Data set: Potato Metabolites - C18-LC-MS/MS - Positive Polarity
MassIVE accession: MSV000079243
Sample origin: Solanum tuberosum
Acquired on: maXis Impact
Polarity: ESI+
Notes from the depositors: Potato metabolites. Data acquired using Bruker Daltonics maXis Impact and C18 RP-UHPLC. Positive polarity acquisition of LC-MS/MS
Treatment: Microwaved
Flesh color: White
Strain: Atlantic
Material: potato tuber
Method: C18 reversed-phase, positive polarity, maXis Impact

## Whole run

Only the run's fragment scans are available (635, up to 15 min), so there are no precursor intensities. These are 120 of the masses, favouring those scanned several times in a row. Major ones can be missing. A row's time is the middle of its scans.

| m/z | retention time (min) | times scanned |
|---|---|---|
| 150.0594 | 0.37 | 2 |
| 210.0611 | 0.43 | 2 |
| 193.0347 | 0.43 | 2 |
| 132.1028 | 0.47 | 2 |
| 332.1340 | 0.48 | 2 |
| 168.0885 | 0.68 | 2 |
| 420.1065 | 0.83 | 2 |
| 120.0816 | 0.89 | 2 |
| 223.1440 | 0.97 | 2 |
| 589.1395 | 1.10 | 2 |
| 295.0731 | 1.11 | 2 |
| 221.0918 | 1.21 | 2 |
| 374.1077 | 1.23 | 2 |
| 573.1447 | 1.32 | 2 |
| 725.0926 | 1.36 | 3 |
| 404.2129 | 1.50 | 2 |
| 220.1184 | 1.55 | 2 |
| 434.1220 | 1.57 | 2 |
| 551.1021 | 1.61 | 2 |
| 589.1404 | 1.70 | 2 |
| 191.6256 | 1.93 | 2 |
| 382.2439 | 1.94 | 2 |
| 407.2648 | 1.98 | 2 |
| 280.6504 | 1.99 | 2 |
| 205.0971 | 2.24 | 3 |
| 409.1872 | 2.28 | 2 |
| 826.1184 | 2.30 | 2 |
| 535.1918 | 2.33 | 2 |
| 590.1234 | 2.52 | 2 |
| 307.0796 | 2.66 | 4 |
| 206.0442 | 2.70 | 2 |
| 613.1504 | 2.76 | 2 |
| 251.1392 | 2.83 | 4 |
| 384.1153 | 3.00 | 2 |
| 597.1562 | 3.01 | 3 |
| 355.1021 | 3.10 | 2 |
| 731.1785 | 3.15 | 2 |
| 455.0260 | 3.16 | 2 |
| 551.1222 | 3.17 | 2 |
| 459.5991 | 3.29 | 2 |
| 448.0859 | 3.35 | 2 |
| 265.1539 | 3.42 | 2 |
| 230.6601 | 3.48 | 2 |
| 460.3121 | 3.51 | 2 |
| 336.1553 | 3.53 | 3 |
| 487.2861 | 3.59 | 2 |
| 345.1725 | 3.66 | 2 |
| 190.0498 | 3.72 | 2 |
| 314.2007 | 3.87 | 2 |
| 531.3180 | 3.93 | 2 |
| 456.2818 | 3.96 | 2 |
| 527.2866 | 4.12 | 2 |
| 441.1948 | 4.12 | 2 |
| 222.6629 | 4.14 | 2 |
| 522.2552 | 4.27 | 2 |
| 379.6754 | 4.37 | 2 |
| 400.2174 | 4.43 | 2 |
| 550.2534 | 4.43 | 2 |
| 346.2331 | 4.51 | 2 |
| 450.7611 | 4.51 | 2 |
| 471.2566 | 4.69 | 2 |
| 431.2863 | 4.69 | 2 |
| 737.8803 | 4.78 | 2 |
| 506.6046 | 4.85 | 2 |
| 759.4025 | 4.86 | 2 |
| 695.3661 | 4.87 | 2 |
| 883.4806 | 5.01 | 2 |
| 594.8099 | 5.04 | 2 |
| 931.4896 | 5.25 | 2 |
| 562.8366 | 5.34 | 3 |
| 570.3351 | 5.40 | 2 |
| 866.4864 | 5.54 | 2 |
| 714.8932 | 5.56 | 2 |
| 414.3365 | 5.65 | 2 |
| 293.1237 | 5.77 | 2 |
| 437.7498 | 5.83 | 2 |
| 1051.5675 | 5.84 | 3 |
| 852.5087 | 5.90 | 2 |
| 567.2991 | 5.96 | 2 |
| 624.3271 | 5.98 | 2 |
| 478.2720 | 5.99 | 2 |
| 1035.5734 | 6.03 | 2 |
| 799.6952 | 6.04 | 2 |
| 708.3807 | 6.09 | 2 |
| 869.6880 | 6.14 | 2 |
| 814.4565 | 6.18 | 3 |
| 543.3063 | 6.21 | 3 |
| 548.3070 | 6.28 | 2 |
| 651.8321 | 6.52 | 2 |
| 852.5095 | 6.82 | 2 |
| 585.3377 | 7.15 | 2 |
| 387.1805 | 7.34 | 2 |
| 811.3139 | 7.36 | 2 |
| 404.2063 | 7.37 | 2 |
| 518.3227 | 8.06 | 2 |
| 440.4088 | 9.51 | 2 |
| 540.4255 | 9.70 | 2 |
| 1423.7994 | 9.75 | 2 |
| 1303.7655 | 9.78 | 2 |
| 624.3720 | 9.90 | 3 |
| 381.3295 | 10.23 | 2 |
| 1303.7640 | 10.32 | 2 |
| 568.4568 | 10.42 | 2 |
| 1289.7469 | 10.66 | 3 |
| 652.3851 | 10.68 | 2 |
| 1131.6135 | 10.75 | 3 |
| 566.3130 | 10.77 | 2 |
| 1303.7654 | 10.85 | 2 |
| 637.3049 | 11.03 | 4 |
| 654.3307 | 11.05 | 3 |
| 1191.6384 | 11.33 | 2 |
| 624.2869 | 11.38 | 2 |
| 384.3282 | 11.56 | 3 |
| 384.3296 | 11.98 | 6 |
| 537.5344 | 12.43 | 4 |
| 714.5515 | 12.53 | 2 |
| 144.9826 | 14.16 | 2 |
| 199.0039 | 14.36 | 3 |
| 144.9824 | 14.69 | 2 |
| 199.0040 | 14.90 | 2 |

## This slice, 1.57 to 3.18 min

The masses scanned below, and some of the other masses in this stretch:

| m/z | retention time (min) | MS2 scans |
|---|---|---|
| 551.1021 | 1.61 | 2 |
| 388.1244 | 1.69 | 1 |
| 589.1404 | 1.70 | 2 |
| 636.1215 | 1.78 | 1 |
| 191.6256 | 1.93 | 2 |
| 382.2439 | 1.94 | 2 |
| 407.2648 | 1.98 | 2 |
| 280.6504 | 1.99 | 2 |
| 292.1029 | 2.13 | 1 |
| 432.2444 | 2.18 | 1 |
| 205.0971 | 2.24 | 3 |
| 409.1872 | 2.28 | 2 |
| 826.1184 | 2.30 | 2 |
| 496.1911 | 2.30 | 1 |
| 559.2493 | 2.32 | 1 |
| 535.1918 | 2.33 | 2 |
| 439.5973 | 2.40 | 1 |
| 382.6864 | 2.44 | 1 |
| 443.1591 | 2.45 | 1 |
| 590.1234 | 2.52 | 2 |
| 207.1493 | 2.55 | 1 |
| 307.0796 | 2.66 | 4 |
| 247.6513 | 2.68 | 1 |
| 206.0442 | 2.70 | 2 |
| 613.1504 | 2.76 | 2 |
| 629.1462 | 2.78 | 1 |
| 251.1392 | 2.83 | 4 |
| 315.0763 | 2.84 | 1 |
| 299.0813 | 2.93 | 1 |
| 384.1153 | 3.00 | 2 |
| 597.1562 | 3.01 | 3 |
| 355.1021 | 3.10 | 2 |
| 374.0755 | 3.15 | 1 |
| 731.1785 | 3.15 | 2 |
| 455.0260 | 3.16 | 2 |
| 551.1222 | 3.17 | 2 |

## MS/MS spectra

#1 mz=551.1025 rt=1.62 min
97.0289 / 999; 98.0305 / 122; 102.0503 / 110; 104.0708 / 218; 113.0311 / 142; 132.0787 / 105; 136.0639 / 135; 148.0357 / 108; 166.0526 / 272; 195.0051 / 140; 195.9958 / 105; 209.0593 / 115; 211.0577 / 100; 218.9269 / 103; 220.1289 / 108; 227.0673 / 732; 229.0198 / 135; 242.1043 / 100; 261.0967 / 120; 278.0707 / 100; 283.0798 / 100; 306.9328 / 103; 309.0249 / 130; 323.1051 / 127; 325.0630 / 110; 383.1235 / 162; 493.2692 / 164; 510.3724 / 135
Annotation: Ion C18H24N4O14P+, likely [M+H]+ of C18H23N4O14P; structure open.
Peak formulas, by exact mass:
  97.0289 = C5H5O2+
  104.0708 = C4H10NO2+
  148.0357 = C3H6N3O4+
  220.1289 = C8H18N3O4+
Candidates for C18H23N4O14P [M+H]+, with the chance of each:
  Uridylyl-(3',5')-uridine, O=c1ccn(C2OC(COP(=O)(O)OC3C(CO)OC(n4ccc(=O)[nH]c4=O)C3O)C(O)C2O)c(=O)[nH]1 (39%)
  O=c1ccn(C2OC(COP(=O)(O)OC3C(O)C(CO)OC3n3ccc(=O)[nH]c3=O)C(O)C2O)c(=O)[nH]1 (14%)
  O=c1ccn(C2OC(COP(=O)(O)OCC3OC(n4ccc(=O)[nH]c4=O)C(O)C3O)C(O)C2O)c(=O)[nH]1 (11%)
  O=c1ccn(C2OC(COP(=O)(O)C3(O)C(CO)OC(n4ccc(=O)[nH]c4=O)C3O)C(O)C2O)c(=O)[nH]1 (3%)
  other (33%)

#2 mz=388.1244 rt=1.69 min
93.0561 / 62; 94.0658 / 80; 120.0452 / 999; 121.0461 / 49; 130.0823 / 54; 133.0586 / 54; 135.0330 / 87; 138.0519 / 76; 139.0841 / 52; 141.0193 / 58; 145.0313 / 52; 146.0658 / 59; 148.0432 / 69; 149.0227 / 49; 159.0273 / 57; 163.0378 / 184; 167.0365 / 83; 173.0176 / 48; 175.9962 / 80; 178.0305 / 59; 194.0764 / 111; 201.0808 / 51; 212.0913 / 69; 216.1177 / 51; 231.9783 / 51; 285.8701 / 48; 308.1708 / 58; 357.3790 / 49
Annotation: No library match. Formula: undetermined. Small ions: 141.0193 C6H5O4+, 94.0658 C6H8N+.

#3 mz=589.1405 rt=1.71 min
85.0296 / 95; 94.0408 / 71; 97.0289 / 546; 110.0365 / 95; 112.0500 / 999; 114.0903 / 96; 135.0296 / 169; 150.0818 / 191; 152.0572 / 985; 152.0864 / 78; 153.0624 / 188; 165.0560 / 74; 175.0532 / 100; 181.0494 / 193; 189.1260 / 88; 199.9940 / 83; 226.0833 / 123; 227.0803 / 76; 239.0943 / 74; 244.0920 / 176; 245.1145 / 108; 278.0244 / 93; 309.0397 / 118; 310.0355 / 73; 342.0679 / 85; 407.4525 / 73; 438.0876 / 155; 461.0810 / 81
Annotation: Ion C19H26N8O12P+, likely [M+H]+ of C19H25N8O12P; structure open.
Peak formulas, by exact mass:
  85.0296 = C4H5O2+
  97.0289 = C5H5O2+
  112.0500 = C4H6N3O+
Candidates for C19H25N8O12P [M+H]+, with the chance of each:
  Nc1ccn(C2OC(COP(=O)(O)OC3C(CO)OC(n4cnc5c(=O)[nH]c(N)nc54)C3O)C(O)C2O)c(=O)n1 (24%)
  Nc1ccn(C2OC(CO)C(OP(=O)(O)OCC3OC(n4cnc5c(=O)[nH]c(N)nc54)C(O)C3O)C2O)c(=O)n1 (17%)
  Nc1ccn(C2OC(COP(=O)(O)OC3C(O)C(CO)OC3n3cnc4c(=O)[nH]c(N)nc43)C(O)C2O)c(=O)n1 (9%)
  N=c1ccn(C2OC(CO)C(O)C2OP(=O)(O)OCC2OC(n3cnc4c(O)nc(=N)[nH]c43)C(O)C2O)c(O)n1 (7%)
  Nc1ccn(C2OC(CO)C(OP(=O)(O)C(O)C3OC(n4cnc5c(=O)[nH]c(N)nc54)C(O)C3O)C2O)c(=O)n1 (4%)
  other (39%)

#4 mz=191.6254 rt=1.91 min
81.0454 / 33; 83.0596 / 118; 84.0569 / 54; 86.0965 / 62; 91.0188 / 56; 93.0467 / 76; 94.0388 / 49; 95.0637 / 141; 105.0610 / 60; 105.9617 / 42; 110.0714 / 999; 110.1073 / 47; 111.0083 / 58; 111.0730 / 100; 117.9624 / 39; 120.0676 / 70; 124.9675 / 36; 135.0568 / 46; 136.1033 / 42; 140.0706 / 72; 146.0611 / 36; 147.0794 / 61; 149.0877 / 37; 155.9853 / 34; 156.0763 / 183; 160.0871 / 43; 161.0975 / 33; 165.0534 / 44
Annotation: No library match. Formula: undetermined.

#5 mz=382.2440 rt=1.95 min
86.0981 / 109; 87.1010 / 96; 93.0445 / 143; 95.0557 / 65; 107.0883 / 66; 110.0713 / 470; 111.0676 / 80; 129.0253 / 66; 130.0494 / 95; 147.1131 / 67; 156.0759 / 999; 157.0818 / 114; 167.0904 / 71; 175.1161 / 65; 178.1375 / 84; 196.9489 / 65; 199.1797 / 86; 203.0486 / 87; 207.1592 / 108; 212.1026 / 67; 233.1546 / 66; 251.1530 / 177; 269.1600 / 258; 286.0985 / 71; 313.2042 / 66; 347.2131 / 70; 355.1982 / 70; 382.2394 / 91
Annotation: Ion formula probably C18H32N5O4+.
Peak formulas, by exact mass:
  93.0445 = C5H5N2+
  110.0713 = C5H8N3+
  130.0494 = C5H8NO3+
  147.1131 = C6H15N2O2+
  156.0759 = C6H10N3O2+
  199.1797 = C11H23N2O+
  212.1026 = C9H14N3O3+
  233.1546 = C15H21O2+
  251.1530 = C17H19N2+
  269.1600 = C12H21N4O3+
Candidates for C18H31N5O4 [M+H]+, with the chance of each:
  CCC(C)C(N)C(=O)NC(CC(C)C)C(=O)NC(Cc1cnc[nH]1)C(=O)O (12%)
  CC(C)CC(N)C(=O)NC(CC(C)C)C(=O)NC(Cc1cnc[nH]1)C(=O)O (8%)
  CCC(C)C(N)C(=O)NC(C(=O)NC(Cc1cnc[nH]1)C(=O)O)C(C)CC (7%)
  other (73%)

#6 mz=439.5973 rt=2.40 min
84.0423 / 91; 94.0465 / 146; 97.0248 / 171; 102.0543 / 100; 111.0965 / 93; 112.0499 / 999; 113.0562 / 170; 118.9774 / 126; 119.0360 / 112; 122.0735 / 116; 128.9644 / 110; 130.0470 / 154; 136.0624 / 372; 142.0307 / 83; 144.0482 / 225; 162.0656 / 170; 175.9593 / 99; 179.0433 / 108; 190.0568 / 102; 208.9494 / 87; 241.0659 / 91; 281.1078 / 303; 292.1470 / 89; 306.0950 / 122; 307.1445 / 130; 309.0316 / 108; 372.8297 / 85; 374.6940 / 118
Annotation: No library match. Formula: undetermined. Small ions: 112.0499 C4H6N3O+, 102.0543 C4H8NO2+.

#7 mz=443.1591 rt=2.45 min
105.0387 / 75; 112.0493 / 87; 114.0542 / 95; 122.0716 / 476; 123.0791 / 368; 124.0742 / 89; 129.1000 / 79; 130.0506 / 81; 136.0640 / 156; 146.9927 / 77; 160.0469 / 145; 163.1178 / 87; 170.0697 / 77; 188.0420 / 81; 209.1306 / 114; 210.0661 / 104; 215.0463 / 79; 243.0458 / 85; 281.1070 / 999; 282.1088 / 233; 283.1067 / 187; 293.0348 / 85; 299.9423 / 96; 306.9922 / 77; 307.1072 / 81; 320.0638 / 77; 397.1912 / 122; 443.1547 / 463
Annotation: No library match. Formula: undetermined. Precursor loses C6H10O5 to 281.1070. Small ions: 130.0506 C5H8NO3+.

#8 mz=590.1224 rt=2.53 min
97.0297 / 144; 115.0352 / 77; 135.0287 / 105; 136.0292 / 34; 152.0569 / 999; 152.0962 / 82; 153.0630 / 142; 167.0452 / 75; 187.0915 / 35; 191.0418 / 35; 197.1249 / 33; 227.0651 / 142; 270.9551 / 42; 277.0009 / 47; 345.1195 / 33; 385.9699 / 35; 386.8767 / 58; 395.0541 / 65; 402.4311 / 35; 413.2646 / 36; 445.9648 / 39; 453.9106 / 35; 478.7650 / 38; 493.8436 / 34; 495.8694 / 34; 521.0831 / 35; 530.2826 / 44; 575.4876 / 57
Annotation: Ion C19H25N7O13P+, likely [M+H]+ of C19H24N7O13P; structure open.
Peak formulas, by exact mass:
  135.0287 = C4H7O5+
  152.0569 = C5H6N5O+
Candidates for C19H24N7O13P [M+H]+, with the chance of each:
  Nc1nc2c(ncn2C2OC(CO)C(OP(=O)(O)OCC3OC(n4ccc(=O)[nH]c4=O)C(O)C3O)C2O)c(=O)[nH]1 (10%)
  N=c1nc(O)c2ncn(C3OC(COP(=O)(O)OC4C(O)C(CO)OC4n4ccc(O)nc4=O)C(O)C3O)c2[nH]1 (6%)
  Nc1nc2c(ncn2C2OC(COP(=O)(O)OC3C(CO)OC(n4ccc(=O)[nH]c4=O)C3O)C(O)C2O)c(=O)[nH]1 (5%)
  Nc1nc2c(ncn2C2OC(COP(=O)(O)OCC3OC(n4ccc(=O)[nH]c4=O)C(O)C3O)C(O)C2O)c(=O)[nH]1 (4%)
  other (75%)

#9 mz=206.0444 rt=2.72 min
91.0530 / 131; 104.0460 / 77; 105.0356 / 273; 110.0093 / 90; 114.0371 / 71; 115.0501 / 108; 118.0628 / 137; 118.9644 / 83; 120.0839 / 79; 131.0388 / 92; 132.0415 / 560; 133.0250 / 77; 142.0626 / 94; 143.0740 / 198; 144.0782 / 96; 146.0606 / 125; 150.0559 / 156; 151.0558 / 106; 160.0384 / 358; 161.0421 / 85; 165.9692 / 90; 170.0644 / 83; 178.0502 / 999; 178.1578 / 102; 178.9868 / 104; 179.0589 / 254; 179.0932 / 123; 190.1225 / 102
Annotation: Ion C10H8NO4+, likely [M+H]+ of C10H7NO4; structure open.

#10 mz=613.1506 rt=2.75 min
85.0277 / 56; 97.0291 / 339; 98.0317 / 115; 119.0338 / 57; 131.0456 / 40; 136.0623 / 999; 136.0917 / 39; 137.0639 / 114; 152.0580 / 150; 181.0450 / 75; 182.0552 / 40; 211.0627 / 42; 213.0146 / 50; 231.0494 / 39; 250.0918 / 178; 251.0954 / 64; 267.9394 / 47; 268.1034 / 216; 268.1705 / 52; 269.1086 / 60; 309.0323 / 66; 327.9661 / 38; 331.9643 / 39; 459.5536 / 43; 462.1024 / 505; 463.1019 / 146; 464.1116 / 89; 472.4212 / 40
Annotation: Ion C20H26N10O11P+, likely [M+H]+ of C20H25N10O11P; structure open.
Peak formulas, by exact mass:
  85.0277 = C4H5O2+
  97.0291 = C5H5O2+
  119.0338 = C4H7O4+
  181.0450 = C4H9N2O6+
Candidates for C20H25N10O11P [M+H]+, with the chance of each:
  Nc1nc2c(ncn2C2OC(CO)C(O)C2OP(=O)(O)OCC2OC(n3cnc4c(N)ncnc43)C(O)C2O)c(=O)[nH]1 (24%)
  Nc1nc2c(ncn2C2OC(COP(=O)(O)OC3C(CO)OC(n4cnc5c(N)ncnc54)C3O)C(O)C2O)c(=O)[nH]1 (17%)
  Nc1nc2c(ncn2C2OC(CO)C(OP(=O)(O)OCC3OC(n4cnc5c(N)ncnc54)C(O)C3O)C2O)c(=O)[nH]1 (7%)
  Nc1nc2c(ncn2C2OC(COP(=O)(O)OCC3OC(n4cnc5c(N)ncnc54)C(O)C3O)C(O)C2O)c(=O)[nH]1 (3%)
  other (49%)

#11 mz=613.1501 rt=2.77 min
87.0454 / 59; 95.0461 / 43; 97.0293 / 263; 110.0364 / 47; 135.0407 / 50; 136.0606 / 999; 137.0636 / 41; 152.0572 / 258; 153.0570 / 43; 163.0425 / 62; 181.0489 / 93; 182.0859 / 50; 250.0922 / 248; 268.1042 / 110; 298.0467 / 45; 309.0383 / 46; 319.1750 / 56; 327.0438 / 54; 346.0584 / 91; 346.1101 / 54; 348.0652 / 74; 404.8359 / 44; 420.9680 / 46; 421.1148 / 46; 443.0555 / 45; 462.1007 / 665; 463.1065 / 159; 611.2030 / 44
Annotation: Ion C20H26N10O11P+, likely [M+H]+ of C20H25N10O11P; structure open. Class: Purine nucleotides.
Peak formulas, by exact mass:
  97.0293 = C5H5O2+
  136.0606 = C4H10NO4+
Candidates for C20H25N10O11P [M+H]+, with the chance of each:
  Nc1nc2c(ncn2C2OC(CO)C(O)C2OP(=O)(O)OCC2OC(n3cnc4c(N)ncnc43)C(O)C2O)c(=O)[nH]1 (24%)
  Nc1nc2c(ncn2C2OC(COP(=O)(O)OC3C(CO)OC(n4cnc5c(N)ncnc54)C3O)C(O)C2O)c(=O)[nH]1 (17%)
  Nc1nc2c(ncn2C2OC(CO)C(OP(=O)(O)OCC3OC(n4cnc5c(N)ncnc54)C(O)C3O)C2O)c(=O)[nH]1 (7%)
  Nc1nc2c(ncn2C2OC(COP(=O)(O)OCC3OC(n4cnc5c(N)ncnc54)C(O)C3O)C(O)C2O)c(=O)[nH]1 (3%)
  other (49%)

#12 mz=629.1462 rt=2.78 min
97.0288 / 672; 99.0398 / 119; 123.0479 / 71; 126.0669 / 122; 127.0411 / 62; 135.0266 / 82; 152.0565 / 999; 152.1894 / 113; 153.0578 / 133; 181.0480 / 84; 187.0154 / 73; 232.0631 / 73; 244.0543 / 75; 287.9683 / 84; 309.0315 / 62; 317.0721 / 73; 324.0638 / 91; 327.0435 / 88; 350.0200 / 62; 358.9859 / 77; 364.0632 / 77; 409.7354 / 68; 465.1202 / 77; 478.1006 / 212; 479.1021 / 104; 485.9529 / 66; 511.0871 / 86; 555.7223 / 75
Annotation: Ion C20H26N10O12P+, likely [M+H]+ of C20H25N10O12P; structure open.
Peak formulas, by exact mass:
  97.0288 = C5H5O2+
  187.0154 = C7H8O4P+
Candidates for C20H25N10O12P [M+H]+, with the chance of each:
  Nc1nc2c(ncn2C2OC(COP(=O)(O)OC3C(CO)OC(n4cnc5c(=O)[nH]c(N)nc54)C3O)C(O)C2O)c(=O)[nH]1 (22%)
  Nc1nc2c(ncn2C2OC(COP(=O)(O)OC3C(O)C(CO)OC3n3cnc4c(=O)[nH]c(N)nc43)C(O)C2O)c(=O)[nH]1 (16%)
  Nc1nc2c(ncn2C2OC(COP(=O)(O)OCC3OC(n4cnc5c(=O)[nH]c(N)nc54)C(O)C3O)C(O)C2O)c(=O)[nH]1 (15%)
  Nc1nc2c(ncn2C2OC(CO)C(OP(=O)(O)OC3C(CO)OC(n4cnc5c(=O)[nH]c(N)nc54)C3O)C2O)c(=O)[nH]1 (4%)
  other (43%)

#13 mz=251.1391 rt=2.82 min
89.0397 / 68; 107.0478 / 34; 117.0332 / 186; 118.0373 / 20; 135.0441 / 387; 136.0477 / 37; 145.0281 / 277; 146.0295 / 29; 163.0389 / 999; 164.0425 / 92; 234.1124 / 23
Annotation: Likely Caffeoyl putrescin, NCCCCNC(=O)C=Cc1ccc(O)c(O)c1 (C13H18N2O3, [M+H]+).
Peak formulas, by exact mass:
  89.0397 = C7H5+
  117.0332 = C8H5O+
  135.0441 = C8H7O2+ (piece *C=Cc1ccc(O)c(O)c1)
  163.0389 = C9H7O3+ caffeoyl acylium
Candidates for C13H18N2O3 [M+H]+, with the chance of each:
  Caffeoyl putrescin, NCCCCNC(=O)C=Cc1ccc(O)c(O)c1 (88%)
  other (12%)

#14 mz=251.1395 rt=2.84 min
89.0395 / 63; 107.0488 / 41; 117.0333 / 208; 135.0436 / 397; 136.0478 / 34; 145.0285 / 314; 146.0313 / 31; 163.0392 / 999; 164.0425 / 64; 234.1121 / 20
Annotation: Likely Caffeoyl putrescin, NCCCCNC(=O)C=Cc1ccc(O)c(O)c1 (C13H18N2O3, [M+H]+).
Peak formulas, by exact mass:
  89.0395 = C7H5+
  107.0488 = C7H7O+
  117.0333 = C8H5O+
  135.0436 = C8H7O2+ (piece *C=Cc1ccc(O)c(O)c1)
  163.0392 = C9H7O3+ caffeoyl acylium
Candidates for C13H18N2O3 [M+H]+, with the chance of each:
  Caffeoyl putrescin, NCCCCNC(=O)C=Cc1ccc(O)c(O)c1 (88%)
  other (12%)

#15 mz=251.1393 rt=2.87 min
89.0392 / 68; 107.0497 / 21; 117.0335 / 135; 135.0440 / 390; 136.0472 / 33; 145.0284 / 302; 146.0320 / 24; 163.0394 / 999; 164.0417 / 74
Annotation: Likely Caffeoyl putrescin, NCCCCNC(=O)C=Cc1ccc(O)c(O)c1 (C13H18N2O3, [M+H]+).
Peak formulas, by exact mass:
  89.0392 = C7H5+
  117.0335 = C8H5O+
  135.0440 = C8H7O2+ (piece *C=Cc1ccc(O)c(O)c1)
  163.0394 = C9H7O3+ caffeoyl acylium
Candidates for C13H18N2O3 [M+H]+, with the chance of each:
  Caffeoyl putrescin, NCCCCNC(=O)C=Cc1ccc(O)c(O)c1 (88%)
  other (12%)

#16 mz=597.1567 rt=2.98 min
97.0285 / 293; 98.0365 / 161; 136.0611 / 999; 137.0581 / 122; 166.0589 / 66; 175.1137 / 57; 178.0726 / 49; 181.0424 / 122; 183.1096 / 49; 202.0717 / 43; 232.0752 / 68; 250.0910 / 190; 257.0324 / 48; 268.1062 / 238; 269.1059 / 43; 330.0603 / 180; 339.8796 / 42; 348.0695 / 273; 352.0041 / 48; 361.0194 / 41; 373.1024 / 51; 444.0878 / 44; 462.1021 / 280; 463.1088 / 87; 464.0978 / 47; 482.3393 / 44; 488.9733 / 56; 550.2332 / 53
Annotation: Ion C20H26N10O10P+, likely [M+H]+ of C20H25N10O10P; structure open. Class: Purine nucleotides.
Peak formulas, by exact mass:
  97.0285 = C5H5O2+
Candidates for C20H25N10O10P [M+H]+, with the chance of each:
  Nc1ncnc2c1ncn2C1OC(COP(=O)(O)OC2C(CO)OC(n3cnc4c(N)ncnc43)C2O)C(O)C1O (22%)
  Nc1ncnc2c1ncn2C1OC(COP(=O)(O)OC2C(O)C(CO)OC2n2cnc3c(N)ncnc32)C(O)C1O (18%)
  Nc1ncnc2c1ncn2C1OC(COP(=O)(O)OCC2OC(n3cnc4c(N)ncnc43)C(O)C2O)C(O)C1O (12%)
  Nc1ncnc2c1ncn2C1OC(CO)C(OP(=O)(O)OC2C(CO)OC(n3cnc4c(N)ncnc43)C2O)C1O (4%)
  other (44%)

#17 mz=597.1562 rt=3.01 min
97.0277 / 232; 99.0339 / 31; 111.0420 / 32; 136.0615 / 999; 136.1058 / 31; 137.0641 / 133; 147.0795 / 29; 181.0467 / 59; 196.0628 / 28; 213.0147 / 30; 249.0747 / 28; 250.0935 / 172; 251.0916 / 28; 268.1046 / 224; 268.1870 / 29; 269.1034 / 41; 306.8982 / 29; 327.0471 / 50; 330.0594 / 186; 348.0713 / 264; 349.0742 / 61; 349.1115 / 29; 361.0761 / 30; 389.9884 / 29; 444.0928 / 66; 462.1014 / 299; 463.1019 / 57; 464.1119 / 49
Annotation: [M+H]+ of C20H25N10O10P; a weak lead is Nc1ncnc2c1ncn2C1OC(COP(=O)(O)OC2C(CO)OC(n3cnc4c(N)ncnc43)C2O)C(O)C1O or something close to it. Class: Purine nucleotides.
Peak formulas, by exact mass:
  97.0277 = C5H5O2+
Candidates for C20H25N10O10P [M+H]+, with the chance of each:
  Nc1ncnc2c1ncn2C1OC(COP(=O)(O)OC2C(CO)OC(n3cnc4c(N)ncnc43)C2O)C(O)C1O (27%)
  Nc1ncnc2c1ncn2C1OC(COP(=O)(O)OC2C(O)C(CO)OC2n2cnc3c(N)ncnc32)C(O)C1O (18%)
  Nc1ncnc2c1ncn2C1OC(COP(=O)(O)OCC2OC(n3cnc4c(N)ncnc43)C(O)C2O)C(O)C1O (3%)
  Nc1ncnc2c1ncn2C1OC(CO)C(OP(=O)(O)OC2C(CO)OC(n3cnc4c(N)ncnc43)C2O)C1O (3%)
  other (49%)

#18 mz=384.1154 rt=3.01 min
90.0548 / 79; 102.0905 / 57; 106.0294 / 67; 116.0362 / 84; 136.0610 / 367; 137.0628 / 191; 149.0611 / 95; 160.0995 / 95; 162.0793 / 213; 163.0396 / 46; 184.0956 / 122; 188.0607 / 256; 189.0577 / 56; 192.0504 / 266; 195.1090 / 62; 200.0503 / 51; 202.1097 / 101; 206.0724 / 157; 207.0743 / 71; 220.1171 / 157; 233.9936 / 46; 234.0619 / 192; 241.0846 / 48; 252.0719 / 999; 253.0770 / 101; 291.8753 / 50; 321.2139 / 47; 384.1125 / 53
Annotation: Likely S-N6-succinyladenosine, O=C(O)CC(Nc1ncnc2c1ncn2C1OC(CO)C(O)C1O)C(=O)O (C14H17N5O8, [M+H]+).
Peak formulas, by exact mass:
  90.0548 = C3H8NO2+
  102.0905 = C5H12NO+
  106.0294 = C6H4NO+
  162.0793 = C9H10N2O+•
  163.0396 = C9H7O3+
  200.0503 = C3H10N3O7+
  202.1097 = C10H12N5+
  206.0724 = C13H8N3+
  384.1125 = C14H18N5O8+ (precursor)
Candidates for C14H17N5O8 [M+H]+, with the chance of each:
  S-N6-succinyladenosine, O=C(O)CC(Nc1ncnc2c1ncn2C1OC(CO)C(O)C1O)C(=O)O (79%)
  other (21%)

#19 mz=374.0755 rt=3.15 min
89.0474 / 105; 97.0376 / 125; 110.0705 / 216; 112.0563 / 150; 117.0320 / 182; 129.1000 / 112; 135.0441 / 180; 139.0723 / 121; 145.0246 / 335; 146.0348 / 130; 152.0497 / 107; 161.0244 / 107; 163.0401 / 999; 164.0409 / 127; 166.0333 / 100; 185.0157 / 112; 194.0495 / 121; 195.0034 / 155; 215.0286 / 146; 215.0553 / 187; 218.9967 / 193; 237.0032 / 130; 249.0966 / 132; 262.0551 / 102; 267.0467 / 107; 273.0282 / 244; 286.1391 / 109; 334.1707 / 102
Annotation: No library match. Formula: undetermined.

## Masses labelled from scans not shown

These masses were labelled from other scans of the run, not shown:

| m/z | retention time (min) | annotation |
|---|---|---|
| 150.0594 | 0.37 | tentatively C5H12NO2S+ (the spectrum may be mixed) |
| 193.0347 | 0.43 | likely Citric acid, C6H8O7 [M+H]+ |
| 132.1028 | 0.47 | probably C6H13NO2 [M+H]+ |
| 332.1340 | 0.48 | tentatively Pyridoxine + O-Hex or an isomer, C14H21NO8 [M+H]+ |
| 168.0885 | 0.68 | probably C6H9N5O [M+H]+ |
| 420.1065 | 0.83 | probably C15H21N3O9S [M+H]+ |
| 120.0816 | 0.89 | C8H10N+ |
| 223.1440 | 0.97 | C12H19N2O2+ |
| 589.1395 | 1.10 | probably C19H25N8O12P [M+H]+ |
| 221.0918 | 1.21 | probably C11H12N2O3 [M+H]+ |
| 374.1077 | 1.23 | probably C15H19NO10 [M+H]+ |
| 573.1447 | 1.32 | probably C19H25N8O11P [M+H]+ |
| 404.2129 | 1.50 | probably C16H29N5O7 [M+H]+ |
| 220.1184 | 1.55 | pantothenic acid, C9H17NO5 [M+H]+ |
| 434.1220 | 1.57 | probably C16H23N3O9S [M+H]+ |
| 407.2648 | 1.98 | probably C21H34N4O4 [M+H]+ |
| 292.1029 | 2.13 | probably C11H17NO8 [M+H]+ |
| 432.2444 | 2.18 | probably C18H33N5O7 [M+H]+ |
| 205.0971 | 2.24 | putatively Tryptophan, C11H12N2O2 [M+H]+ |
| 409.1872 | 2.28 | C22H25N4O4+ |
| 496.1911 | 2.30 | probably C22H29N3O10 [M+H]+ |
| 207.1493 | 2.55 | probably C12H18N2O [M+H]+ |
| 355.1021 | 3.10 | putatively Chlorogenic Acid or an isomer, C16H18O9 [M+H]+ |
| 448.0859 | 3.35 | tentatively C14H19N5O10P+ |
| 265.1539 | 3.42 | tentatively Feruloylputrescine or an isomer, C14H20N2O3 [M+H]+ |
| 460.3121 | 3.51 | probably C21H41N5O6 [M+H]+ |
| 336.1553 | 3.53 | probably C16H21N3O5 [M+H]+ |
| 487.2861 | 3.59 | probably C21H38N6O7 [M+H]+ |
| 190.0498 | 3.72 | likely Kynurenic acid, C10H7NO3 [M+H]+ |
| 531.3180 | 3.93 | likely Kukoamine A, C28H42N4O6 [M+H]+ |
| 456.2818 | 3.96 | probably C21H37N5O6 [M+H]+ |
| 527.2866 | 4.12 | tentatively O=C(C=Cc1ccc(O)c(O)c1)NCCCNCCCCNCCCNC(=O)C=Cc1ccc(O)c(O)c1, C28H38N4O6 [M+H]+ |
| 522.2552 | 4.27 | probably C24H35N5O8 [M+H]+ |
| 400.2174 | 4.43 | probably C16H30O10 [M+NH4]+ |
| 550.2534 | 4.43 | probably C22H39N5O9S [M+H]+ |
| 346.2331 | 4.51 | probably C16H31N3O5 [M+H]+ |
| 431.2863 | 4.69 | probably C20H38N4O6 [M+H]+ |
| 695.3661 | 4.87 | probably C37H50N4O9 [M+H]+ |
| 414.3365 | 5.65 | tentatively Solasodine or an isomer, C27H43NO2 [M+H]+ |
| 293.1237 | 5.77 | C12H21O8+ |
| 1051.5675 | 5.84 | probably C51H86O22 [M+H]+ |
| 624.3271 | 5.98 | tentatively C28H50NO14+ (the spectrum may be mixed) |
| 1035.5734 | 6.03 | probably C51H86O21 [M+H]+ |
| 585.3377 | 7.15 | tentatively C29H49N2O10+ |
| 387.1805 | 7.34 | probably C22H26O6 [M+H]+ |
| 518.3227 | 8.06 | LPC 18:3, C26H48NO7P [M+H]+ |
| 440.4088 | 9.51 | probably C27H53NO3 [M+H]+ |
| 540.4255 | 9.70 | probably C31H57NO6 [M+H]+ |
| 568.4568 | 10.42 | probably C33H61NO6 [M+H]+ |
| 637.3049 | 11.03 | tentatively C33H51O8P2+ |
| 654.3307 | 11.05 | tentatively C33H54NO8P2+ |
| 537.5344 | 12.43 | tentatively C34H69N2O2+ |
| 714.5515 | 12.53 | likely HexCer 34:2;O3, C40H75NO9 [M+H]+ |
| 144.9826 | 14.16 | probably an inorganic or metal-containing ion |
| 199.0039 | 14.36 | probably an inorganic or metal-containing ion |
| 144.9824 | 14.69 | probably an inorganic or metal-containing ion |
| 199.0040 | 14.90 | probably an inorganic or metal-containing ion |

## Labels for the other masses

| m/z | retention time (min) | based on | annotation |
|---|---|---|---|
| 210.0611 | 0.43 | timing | probably [M+NH4]+ of the molecule that gives 193.0347 (likely Citric acid) |
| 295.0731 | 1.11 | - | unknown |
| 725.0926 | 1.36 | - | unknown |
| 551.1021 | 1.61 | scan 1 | probably C18H23N4O14P [M+H]+ |
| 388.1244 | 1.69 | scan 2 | unknown |
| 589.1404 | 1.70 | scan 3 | probably C19H25N8O12P [M+H]+ |
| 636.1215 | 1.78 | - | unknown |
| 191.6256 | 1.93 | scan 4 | unknown |
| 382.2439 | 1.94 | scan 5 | tentatively C18H32N5O4+ |
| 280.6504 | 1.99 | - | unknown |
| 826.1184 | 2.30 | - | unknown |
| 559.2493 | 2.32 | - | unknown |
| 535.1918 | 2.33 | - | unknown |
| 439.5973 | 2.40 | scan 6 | unknown |
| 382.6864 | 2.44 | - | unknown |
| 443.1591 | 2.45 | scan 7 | unknown |
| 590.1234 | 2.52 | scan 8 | probably C19H24N7O13P [M+H]+ |
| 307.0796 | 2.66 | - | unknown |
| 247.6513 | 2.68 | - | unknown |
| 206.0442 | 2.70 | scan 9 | probably C10H7NO4 [M+H]+ |
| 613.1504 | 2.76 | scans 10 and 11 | probably C20H25N10O11P [M+H]+ |
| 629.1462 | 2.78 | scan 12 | probably C20H25N10O12P [M+H]+ |
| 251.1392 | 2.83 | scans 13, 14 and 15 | likely Caffeoyl putrescin, C13H18N2O3 [M+H]+ |
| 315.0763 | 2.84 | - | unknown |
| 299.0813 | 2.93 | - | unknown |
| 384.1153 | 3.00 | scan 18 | likely S-N6-succinyladenosine, C14H17N5O8 [M+H]+ |
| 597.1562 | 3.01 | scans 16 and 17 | tentatively Nc1ncnc2c1ncn2C1OC(COP(=O)(O)OC2C(CO)OC(n3cnc4c(N)ncnc43)C2O)C(O)C1O or an isomer, C20H25N10O10P [M+H]+ |
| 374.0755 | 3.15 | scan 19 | unknown |
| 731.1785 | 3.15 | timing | probably [2M+Na]+ of the molecule that gives 355.1021 (putatively Chlorogenic Acid or an isomer) |
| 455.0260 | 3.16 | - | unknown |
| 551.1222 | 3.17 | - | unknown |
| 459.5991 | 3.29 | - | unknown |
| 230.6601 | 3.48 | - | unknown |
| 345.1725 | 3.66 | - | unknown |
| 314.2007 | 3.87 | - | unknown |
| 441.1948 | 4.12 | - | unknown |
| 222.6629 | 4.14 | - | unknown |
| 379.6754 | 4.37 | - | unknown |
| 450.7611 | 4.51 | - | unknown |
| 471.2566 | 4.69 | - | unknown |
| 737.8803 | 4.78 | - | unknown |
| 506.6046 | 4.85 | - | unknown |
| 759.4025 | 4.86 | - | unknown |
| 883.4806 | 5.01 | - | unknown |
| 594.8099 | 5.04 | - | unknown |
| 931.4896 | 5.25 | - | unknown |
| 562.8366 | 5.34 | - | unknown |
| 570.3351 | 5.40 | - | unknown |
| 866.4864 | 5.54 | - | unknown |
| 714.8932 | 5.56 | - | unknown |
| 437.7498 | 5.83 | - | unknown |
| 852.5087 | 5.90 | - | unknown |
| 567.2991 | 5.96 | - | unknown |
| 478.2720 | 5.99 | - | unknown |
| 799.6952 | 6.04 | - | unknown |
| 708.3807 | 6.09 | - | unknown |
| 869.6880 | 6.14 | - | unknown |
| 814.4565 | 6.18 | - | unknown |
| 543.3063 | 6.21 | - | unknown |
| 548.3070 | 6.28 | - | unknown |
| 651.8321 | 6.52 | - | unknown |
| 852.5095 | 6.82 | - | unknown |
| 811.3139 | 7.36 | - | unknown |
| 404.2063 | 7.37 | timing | probably [M+NH4]+ of the molecule that gives 387.1805 (C22H26O6) |
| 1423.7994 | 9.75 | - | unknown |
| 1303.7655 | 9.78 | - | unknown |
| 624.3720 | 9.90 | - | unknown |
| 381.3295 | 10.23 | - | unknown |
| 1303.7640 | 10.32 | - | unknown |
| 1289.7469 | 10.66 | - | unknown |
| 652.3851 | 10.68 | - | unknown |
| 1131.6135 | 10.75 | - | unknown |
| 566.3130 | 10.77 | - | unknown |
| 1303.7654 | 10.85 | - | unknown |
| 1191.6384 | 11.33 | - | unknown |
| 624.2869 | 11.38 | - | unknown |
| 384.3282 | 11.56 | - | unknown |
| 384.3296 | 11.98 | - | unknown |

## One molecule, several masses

- At 0.43 min, 2 masses probably come from one molecule, likely Citric acid (C6H8O7): 193.0347 [M+H]+ and 210.0611 [M+NH4]+.
- At 3.10 min, 2 masses probably come from one molecule, putatively Chlorogenic Acid or an isomer (C16H18O9): 355.1021 [M+H]+ and 731.1785 [2M+Na]+.
- At 7.34 min, 2 masses probably come from one molecule, C22H26O6: 387.1805 [M+H]+ and 404.2063 [M+NH4]+.